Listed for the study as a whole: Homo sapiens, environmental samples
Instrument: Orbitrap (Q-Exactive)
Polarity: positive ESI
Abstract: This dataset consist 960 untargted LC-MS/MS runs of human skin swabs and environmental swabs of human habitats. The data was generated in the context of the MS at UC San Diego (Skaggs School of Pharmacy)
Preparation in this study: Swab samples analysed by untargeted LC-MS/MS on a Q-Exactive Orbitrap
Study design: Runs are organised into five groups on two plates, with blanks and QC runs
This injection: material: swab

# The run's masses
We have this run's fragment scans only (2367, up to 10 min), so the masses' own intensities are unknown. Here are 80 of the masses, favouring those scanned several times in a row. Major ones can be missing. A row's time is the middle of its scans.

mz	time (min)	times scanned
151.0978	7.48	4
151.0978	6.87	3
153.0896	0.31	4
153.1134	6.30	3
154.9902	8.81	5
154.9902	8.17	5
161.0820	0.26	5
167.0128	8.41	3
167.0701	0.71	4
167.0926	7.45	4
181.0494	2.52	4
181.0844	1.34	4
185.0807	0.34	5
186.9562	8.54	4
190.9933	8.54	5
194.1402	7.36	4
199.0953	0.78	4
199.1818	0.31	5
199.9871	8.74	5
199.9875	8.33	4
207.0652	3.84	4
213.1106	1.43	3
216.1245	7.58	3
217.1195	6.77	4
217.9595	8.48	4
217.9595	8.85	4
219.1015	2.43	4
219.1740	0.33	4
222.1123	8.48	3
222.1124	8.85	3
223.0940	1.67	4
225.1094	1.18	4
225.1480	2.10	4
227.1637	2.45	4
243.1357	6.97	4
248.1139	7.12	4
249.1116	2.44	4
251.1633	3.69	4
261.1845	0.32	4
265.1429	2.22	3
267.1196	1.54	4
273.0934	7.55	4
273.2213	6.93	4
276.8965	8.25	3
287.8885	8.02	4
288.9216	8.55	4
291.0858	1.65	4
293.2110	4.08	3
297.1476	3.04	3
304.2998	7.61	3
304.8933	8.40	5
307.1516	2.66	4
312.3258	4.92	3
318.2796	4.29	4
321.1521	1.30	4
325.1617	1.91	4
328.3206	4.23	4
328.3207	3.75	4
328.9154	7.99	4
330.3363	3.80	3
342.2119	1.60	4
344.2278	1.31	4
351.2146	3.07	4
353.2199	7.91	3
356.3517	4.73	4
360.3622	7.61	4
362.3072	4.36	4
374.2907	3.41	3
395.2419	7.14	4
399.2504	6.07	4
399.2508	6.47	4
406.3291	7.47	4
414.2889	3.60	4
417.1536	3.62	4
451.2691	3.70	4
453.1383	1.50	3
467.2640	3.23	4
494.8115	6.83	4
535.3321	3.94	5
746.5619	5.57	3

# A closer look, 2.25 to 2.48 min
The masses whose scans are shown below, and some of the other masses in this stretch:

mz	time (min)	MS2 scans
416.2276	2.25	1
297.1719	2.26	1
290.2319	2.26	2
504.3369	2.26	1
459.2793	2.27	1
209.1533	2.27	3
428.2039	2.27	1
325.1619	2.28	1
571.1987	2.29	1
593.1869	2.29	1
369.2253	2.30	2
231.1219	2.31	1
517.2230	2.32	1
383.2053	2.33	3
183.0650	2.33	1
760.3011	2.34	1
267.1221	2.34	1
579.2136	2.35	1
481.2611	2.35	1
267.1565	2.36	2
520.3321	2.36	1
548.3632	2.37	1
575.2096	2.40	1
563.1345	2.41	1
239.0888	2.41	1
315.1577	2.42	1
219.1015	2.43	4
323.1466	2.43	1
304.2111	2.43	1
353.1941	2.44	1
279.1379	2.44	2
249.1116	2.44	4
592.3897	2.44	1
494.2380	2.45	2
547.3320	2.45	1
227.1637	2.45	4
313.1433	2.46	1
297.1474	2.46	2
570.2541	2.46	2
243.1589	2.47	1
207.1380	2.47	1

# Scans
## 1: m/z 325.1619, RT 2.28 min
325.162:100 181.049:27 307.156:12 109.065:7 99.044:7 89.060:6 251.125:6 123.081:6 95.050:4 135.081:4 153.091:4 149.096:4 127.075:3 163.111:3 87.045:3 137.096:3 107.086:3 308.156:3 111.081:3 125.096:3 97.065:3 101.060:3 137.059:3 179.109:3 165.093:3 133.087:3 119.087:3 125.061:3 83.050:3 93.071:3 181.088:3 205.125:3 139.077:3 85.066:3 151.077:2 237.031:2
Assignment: Likely formula C15H26O6 ([M+Na]+, ion C15H26NaO6+). A better scan would help confirm this.
Peak assignments:
- 89.060 C4H9O2+
- 97.065 C6H9O+
- 99.044 C5H7O2+
- 101.060 C5H9O2+
- 107.086 C8H11+
- 109.065 C7H9O+
- 111.081 C7H11O+
- 123.081 C8H11O+
- 125.096 C8H13O+
- 127.075 C7H11O2+
- 135.081 C9H11O+
- 137.059 C8H9O2+
- 137.096 C9H13O+
- 149.096 C10H13O+
- 153.091 C9H13O2+
- 163.111 C11H15O+
- 251.125 C12H20NaO4+ (loss of C3H6O2)
- 325.162 C15H26NaO6+ precursor

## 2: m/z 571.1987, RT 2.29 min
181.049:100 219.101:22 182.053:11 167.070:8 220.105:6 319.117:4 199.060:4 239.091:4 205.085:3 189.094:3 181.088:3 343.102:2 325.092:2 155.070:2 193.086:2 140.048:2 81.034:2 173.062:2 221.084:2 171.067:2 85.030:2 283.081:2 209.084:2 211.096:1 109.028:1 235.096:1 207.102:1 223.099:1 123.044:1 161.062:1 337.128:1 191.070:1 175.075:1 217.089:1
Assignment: Likely formula C26H34O14 ([M+H]+, ion C26H35O14+).
Peak assignments:
- 167.070 C9H11O3+
- 181.049 C9H9O4+
- 219.101 C13H15O3+

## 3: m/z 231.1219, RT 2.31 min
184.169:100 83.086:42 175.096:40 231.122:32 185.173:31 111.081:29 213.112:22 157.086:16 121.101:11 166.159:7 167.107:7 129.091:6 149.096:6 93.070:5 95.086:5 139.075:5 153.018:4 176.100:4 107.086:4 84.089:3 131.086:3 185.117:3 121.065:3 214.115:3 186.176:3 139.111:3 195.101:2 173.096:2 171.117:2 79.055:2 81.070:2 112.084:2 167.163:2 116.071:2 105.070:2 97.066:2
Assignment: Likely formula C11H18O5 ([M+H]+, ion C11H19O5+).
Structure candidates for C11H18O5 [M+H]+, most likely first:
- 8-(oxiran-2-ylmethoxy)-8-oxooctanoic acid, O=C(O)CCCCCCC(=O)OCC1CO1 (23%)
- something else (77%)
Peak assignments:
- 83.086 C6H11+
- 93.070 C7H9+
- 95.086 C7H11+
- 111.081 C7H11O+
- 121.101 C9H13+
- 129.091 C7H13O2+
- 139.075 C8H11O2+ (loss of C3H8O3)
- 149.096 C10H13O+
- 157.086 C8H13O3+ (loss of C3H6O2)
- 167.107 C10H15O2+ (loss of CH2O2 + H2O)
- 175.096 C8H15O4+ (loss of C3H4O)
- 213.112 C11H17O4+ (loss of H2O)
- 231.122 C11H19O5+ precursor

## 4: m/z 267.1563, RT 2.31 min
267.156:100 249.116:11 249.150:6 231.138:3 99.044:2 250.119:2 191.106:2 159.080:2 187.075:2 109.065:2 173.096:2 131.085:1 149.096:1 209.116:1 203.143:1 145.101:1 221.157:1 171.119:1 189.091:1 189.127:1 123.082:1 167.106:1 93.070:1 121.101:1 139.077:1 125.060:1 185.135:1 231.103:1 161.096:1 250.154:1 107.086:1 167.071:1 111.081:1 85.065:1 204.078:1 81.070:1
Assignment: Best ion formula, uncertain: C13H24NaO4+. The call may need more than this one scan.

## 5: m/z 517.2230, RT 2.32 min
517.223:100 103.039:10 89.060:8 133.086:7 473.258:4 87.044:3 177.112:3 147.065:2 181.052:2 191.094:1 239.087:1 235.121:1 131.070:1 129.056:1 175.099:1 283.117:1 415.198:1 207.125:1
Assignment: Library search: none. Ranked ion formulas (unconfirmed): C19H37N2O14+, score 0.58. If right, neutral C19H36N2O14, [M+H]+. If C19H37N2O14+: fragment formulas: 283.117 C14H19O6+, 239.087 C7H15N2O7+, 177.112 C8H17O4+, 147.065 C6H11O4+, 133.086 C6H13O3+, 131.070 C6H11O3+, 103.039 C4H7O3+, 89.060 C4H9O2+, 87.044 C4H7O2+.

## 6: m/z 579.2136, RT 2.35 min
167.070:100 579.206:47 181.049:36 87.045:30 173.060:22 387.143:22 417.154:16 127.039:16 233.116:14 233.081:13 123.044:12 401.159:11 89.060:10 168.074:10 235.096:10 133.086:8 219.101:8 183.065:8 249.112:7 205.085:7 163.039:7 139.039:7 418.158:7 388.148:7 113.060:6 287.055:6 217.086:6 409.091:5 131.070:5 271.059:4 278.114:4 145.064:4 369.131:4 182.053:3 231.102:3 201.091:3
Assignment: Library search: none. Formula: undetermined. By mass alone: 139.039 C7H7O3+, 133.086 C6H13O3+, 127.039 C6H7O3+, 123.044 C7H7O2+, 113.060 C6H9O2+, 89.060 C4H9O2+, 87.045 C4H7O2+.

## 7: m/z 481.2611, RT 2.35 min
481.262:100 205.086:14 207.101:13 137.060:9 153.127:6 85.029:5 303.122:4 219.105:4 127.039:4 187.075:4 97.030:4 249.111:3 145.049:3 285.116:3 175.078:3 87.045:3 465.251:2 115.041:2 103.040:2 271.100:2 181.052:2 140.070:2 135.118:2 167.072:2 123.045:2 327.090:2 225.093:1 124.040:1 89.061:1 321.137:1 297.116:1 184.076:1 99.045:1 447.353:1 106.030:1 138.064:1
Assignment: [M+Na]+ of C20H42O11; best candidate, uncertain: decaethylene glycol, OCCOCCOCCOCCOCCOCCOCCOCCOCCOCCO. This ion alone may not settle the call.
Peak assignments:
- 85.029 C4H5O2+
- 89.061 C4H9O2+
- 123.045 C7H7O2+
- 127.039 C6H7O3+
- 137.060 C8H9O2+
- 145.049 C6H9O4+
- 153.127 C10H17O+
- 187.075 C12H11O2+
- 205.086 C12H13O3+
- 207.101 C12H15O3+
- 249.111 C14H17O4+
- 327.090 C9H20NaO11+
- 481.262 C20H42NaO11+ precursor

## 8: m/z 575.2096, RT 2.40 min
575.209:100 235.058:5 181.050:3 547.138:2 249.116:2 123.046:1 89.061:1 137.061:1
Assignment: Likely formula C27H36O12 ([M+Na]+, ion C27H36NaO12+).
Peak assignments:
- 181.050 C9H9O4+
- 235.058 C10H12NaO5+
- 575.209 C27H36NaO12+ precursor

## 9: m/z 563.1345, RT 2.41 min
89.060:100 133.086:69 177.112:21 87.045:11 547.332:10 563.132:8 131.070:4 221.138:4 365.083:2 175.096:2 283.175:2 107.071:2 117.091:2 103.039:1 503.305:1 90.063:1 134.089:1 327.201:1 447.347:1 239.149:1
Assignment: Tentatively COc1cc(C(=O)OCC2OC(Oc3c(OC)cc(C(=O)O)cc3OC)C(O)C(O)C2O)cc(OC)c1O or a related isomer (C24H28O14, [M+Na]+). Likely class: Tannins.
Structure candidates for C24H28O14 [M+Na]+, most likely first:
- COc1cc(C(=O)OCC2OC(Oc3c(OC)cc(C(=O)O)cc3OC)C(O)C(O)C2O)cc(OC)c1O (41%)
- COc1cc(C(=O)OCC2OC(OC(=O)c3cc(OC)c(O)c(OC)c3)C(O)C(O)C2O)cc(OC)c1O (12%)
- something else (47%)
Peak assignments:
- 87.045 C4H7O2+
- 89.060 C4H9O2+
- 131.070 C6H11O3+
- 133.086 C6H13O3+
- 177.112 C8H17O4+
- 563.132 C24H28NaO14+ precursor

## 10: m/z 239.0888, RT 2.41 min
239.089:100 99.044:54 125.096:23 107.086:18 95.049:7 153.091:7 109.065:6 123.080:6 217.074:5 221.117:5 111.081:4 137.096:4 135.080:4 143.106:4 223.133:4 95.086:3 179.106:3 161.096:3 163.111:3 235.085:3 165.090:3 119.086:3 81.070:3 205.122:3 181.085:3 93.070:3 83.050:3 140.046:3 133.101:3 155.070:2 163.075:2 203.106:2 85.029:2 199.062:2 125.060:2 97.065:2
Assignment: Likely formula C10H16O5 ([M+Na]+, ion C10H16NaO5+).
Peak assignments:
- 81.070 C6H9+
- 83.050 C5H7O+
- 85.029 C4H5O2+
- 93.070 C7H9+
- 95.049 C6H7O+
- 95.086 C7H11+
- 97.065 C6H9O+
- 99.044 C5H7O2+
- 107.086 C8H11+
- 109.065 C7H9O+
- 111.081 C7H11O+
- 119.086 C9H11+
- 123.080 C8H11O+
- 125.060 C7H9O2+
- 125.096 C8H13O+
- 135.080 C9H11O+
- 137.096 C9H13O+
- 143.106 C8H15O2+ (loss of C2HNaO3)
- 153.091 C9H13O2+ (loss of CH3NaO3)
- 155.070 C8H11O3+ (loss of C2H5NaO2)
- 163.075 C10H11O2+
- 181.085 C10H13O3+
- 239.089 C10H16NaO5+ precursor

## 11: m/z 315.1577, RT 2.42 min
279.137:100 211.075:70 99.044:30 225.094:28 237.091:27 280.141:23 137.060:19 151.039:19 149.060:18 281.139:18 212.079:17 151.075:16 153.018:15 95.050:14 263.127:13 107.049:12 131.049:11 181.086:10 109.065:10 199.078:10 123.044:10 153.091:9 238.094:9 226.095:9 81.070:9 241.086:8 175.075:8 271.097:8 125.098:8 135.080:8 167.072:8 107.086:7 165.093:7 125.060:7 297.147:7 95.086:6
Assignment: Likely formula C19H22O4 ([M+H]+, ion C19H23O4+).
Peak assignments:
- 81.070 C6H9+
- 95.050 C6H7O+
- 95.086 C7H11+
- 99.044 C5H7O2+
- 107.049 C7H7O+
- 107.086 C8H11+
- 109.065 C7H9O+
- 123.044 C7H7O2+
- 125.060 C7H9O2+
- 131.049 C9H7O+
- 135.080 C9H11O+
- 137.060 C8H9O2+
- 149.060 C9H9O2+
- 151.039 C8H7O3+
- 151.075 C9H11O2+
- 153.018 C7H5O4+
- 153.091 C9H13O2+
- 175.075 C11H11O2+
- 181.086 C10H13O3+
- 211.075 C14H11O2+
- 237.091 C16H13O2+
- 241.086 C15H13O3+ (loss of C4H10O)
- 263.127 C15H19O4+ (loss of C4H4)
- 271.097 C16H15O4+ (loss of C3H8)
- 279.137 C19H19O2+ (loss of 2 H2O)

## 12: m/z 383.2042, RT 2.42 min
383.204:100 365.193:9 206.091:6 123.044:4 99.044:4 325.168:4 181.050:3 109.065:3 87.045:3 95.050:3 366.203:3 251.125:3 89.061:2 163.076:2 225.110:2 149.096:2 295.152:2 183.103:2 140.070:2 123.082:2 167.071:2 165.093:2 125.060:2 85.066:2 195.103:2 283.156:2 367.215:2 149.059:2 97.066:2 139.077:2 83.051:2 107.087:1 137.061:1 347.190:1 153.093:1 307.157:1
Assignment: Likely formula C18H32O7 ([M+Na]+, ion C18H32NaO7+). A better scan would help confirm this.
Peak assignments:
- 87.045 C4H7O2+
- 95.050 C6H7O+
- 99.044 C5H7O2+
- 109.065 C7H9O+
- 123.044 C7H7O2+
- 125.060 C7H9O2+
- 149.059 C9H9O2+
- 149.096 C10H13O+
- 163.076 C10H11O2+
- 181.050 C9H9O4+
- 225.110 C10H18NaO4+
- 251.125 C12H20NaO4+
- 295.152 C14H24NaO5+ (loss of C4H8O2)
- 365.193 C18H30NaO6+ (loss of H2O)
- 383.204 C18H32NaO7+ precursor

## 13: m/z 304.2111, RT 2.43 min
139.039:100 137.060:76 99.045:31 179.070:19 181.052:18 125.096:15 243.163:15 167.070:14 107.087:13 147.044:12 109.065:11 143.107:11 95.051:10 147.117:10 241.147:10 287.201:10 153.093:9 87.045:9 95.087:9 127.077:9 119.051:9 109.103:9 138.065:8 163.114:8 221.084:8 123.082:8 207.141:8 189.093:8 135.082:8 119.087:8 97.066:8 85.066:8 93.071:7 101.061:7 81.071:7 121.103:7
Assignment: Best ion formula, uncertain: C15H30NO5+. A better scan would help confirm this.
Peak assignments:
- 109.065 C7H9O+
- 125.096 C8H13O+
- 137.060 C8H9O2+
- 139.039 C7H7O3+
- 143.107 C8H15O2+
- 147.044 C9H7O2+
- 147.117 C11H15+
- 167.070 C9H11O3+

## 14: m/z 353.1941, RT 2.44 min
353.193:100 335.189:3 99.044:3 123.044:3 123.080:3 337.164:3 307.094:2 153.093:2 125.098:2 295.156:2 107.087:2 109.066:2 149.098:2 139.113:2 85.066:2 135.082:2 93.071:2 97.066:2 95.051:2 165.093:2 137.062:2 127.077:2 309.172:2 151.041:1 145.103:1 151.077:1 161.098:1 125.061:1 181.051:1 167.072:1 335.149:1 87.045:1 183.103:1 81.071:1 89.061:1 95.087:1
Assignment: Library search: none. Formula: undetermined. By mass alone: 123.080 C8H11O+, 123.044 C7H7O2+, 99.044 C5H7O2+.

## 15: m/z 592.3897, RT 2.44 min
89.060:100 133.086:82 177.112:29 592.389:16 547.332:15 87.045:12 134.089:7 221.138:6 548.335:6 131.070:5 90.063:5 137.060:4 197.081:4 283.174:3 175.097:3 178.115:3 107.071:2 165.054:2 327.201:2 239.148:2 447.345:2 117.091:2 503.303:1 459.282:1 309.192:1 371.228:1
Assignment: Likely formula C26H54O13 ([M+NH4]+, ion C26H58NO13+). Likely class: Organooxygen compounds.
Structure candidates for C26H54O13 [M+NH4]+, most likely first:
- CCOCCOCCOCCOCCOCCOCCOCCOCCOCCOCCOCCOCCO (43%)
- OCCOCCOCCOCCOCCOCCCCOCCOCCOCCOCCOCCOCCO (5%)
- something else (52%)
Peak assignments:
- 87.045 C4H7O2+
- 89.060 C4H9O2+
- 131.070 C6H11O3+
- 133.086 C6H13O3+
- 137.060 C8H9O2+
- 177.112 C8H17O4+
- 221.138 C10H21O5+
- 547.332 C24H51O13+ (loss of C2H7N)
- 592.389 C26H58NO13+ precursor

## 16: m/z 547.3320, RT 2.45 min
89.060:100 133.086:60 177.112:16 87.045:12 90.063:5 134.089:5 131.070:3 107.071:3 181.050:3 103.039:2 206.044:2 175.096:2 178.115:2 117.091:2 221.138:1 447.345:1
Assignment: Likely dodecaethylene glycol, OCCOCCOCCOCCOCCOCCOCCOCCOCCOCCOCCOCCO (C24H50O13, [M+H]+). Likely class: Organooxygen compounds.
Structure candidates for C24H50O13 [M+H]+, most likely first:
- dodecaethylene glycol, OCCOCCOCCOCCOCCOCCOCCOCCOCCOCCOCCOCCO (84%)
- something else (16%)
Peak assignments:
- 87.045 C4H7O2+
- 89.060 C4H9O2+ from *CCOCCO
- 133.086 C6H13O3+ from *CCOCCOCCO
- 177.112 C8H17O4+ from *CCOCCOCCOCCO

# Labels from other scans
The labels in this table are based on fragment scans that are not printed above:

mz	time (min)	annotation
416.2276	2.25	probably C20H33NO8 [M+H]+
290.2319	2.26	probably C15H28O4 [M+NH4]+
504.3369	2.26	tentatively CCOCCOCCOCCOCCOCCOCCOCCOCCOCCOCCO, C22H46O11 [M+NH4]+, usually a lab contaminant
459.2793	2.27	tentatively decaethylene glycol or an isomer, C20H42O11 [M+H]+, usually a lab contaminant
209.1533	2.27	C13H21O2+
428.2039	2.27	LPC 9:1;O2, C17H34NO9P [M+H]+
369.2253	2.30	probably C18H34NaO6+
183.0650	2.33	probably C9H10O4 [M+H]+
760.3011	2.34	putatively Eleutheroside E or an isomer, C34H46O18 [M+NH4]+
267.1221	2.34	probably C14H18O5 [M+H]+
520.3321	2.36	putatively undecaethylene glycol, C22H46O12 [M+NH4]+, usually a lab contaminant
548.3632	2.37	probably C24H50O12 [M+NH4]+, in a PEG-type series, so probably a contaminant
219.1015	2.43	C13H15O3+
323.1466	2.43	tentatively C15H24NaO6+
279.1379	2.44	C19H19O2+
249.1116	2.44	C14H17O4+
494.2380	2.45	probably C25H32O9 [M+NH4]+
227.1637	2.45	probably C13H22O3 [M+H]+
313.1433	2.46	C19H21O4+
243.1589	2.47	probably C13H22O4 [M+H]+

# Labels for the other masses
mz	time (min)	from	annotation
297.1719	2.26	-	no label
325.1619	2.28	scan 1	probably C15H26O6 [M+Na]+
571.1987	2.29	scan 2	probably C26H34O14 [M+H]+
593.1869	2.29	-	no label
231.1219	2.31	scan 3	probably C11H18O5 [M+H]+
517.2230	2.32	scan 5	no label
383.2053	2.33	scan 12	probably C18H32O7 [M+Na]+
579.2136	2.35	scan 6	no label
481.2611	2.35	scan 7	tentatively decaethylene glycol, C20H42O11 [M+Na]+, usually a lab contaminant
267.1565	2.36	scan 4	tentatively C13H24NaO4+
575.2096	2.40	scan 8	probably C27H36O12 [M+Na]+
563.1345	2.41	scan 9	tentatively COc1cc(C(=O)OCC2OC(Oc3c(OC)cc(C(=O)O)cc3OC)C(O)C(O)C2O)cc(OC)c1O or an isomer, C24H28O14 [M+Na]+
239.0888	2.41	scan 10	probably C10H16O5 [M+Na]+
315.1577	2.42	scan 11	probably C19H22O4 [M+H]+
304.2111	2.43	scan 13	tentatively C15H30NO5+
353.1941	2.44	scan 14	no label
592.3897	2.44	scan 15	probably C26H54O13 [M+NH4]+, in a PEG-type series, so probably a contaminant
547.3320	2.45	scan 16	likely dodecaethylene glycol, C24H50O13 [M+H]+, usually a lab contaminant
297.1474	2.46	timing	probably [M+H-H2O]+ of the molecule that gives 315.1577 (C19H22O4)
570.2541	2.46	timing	probably [M+NH4]+ of the molecule that gives 575.2096 (C27H36O12)
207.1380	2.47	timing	probably [M+H-2H2O]+ of the molecule that gives 243.1589 (C13H22O4)

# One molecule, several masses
- At 2.40 min, 2 masses probably come from one molecule, C27H36O12: 575.2096 [M+Na]+ and 570.2541 [M+NH4]+.
- At 2.42 min, 2 masses probably come from one molecule, C19H22O4: 315.1577 [M+H]+ and 297.1474 [M+H-H2O]+.
- At 2.47 min, 2 masses probably come from one molecule, C13H22O4: 243.1589 [M+H]+ and 207.1380 [M+H-2H2O]+.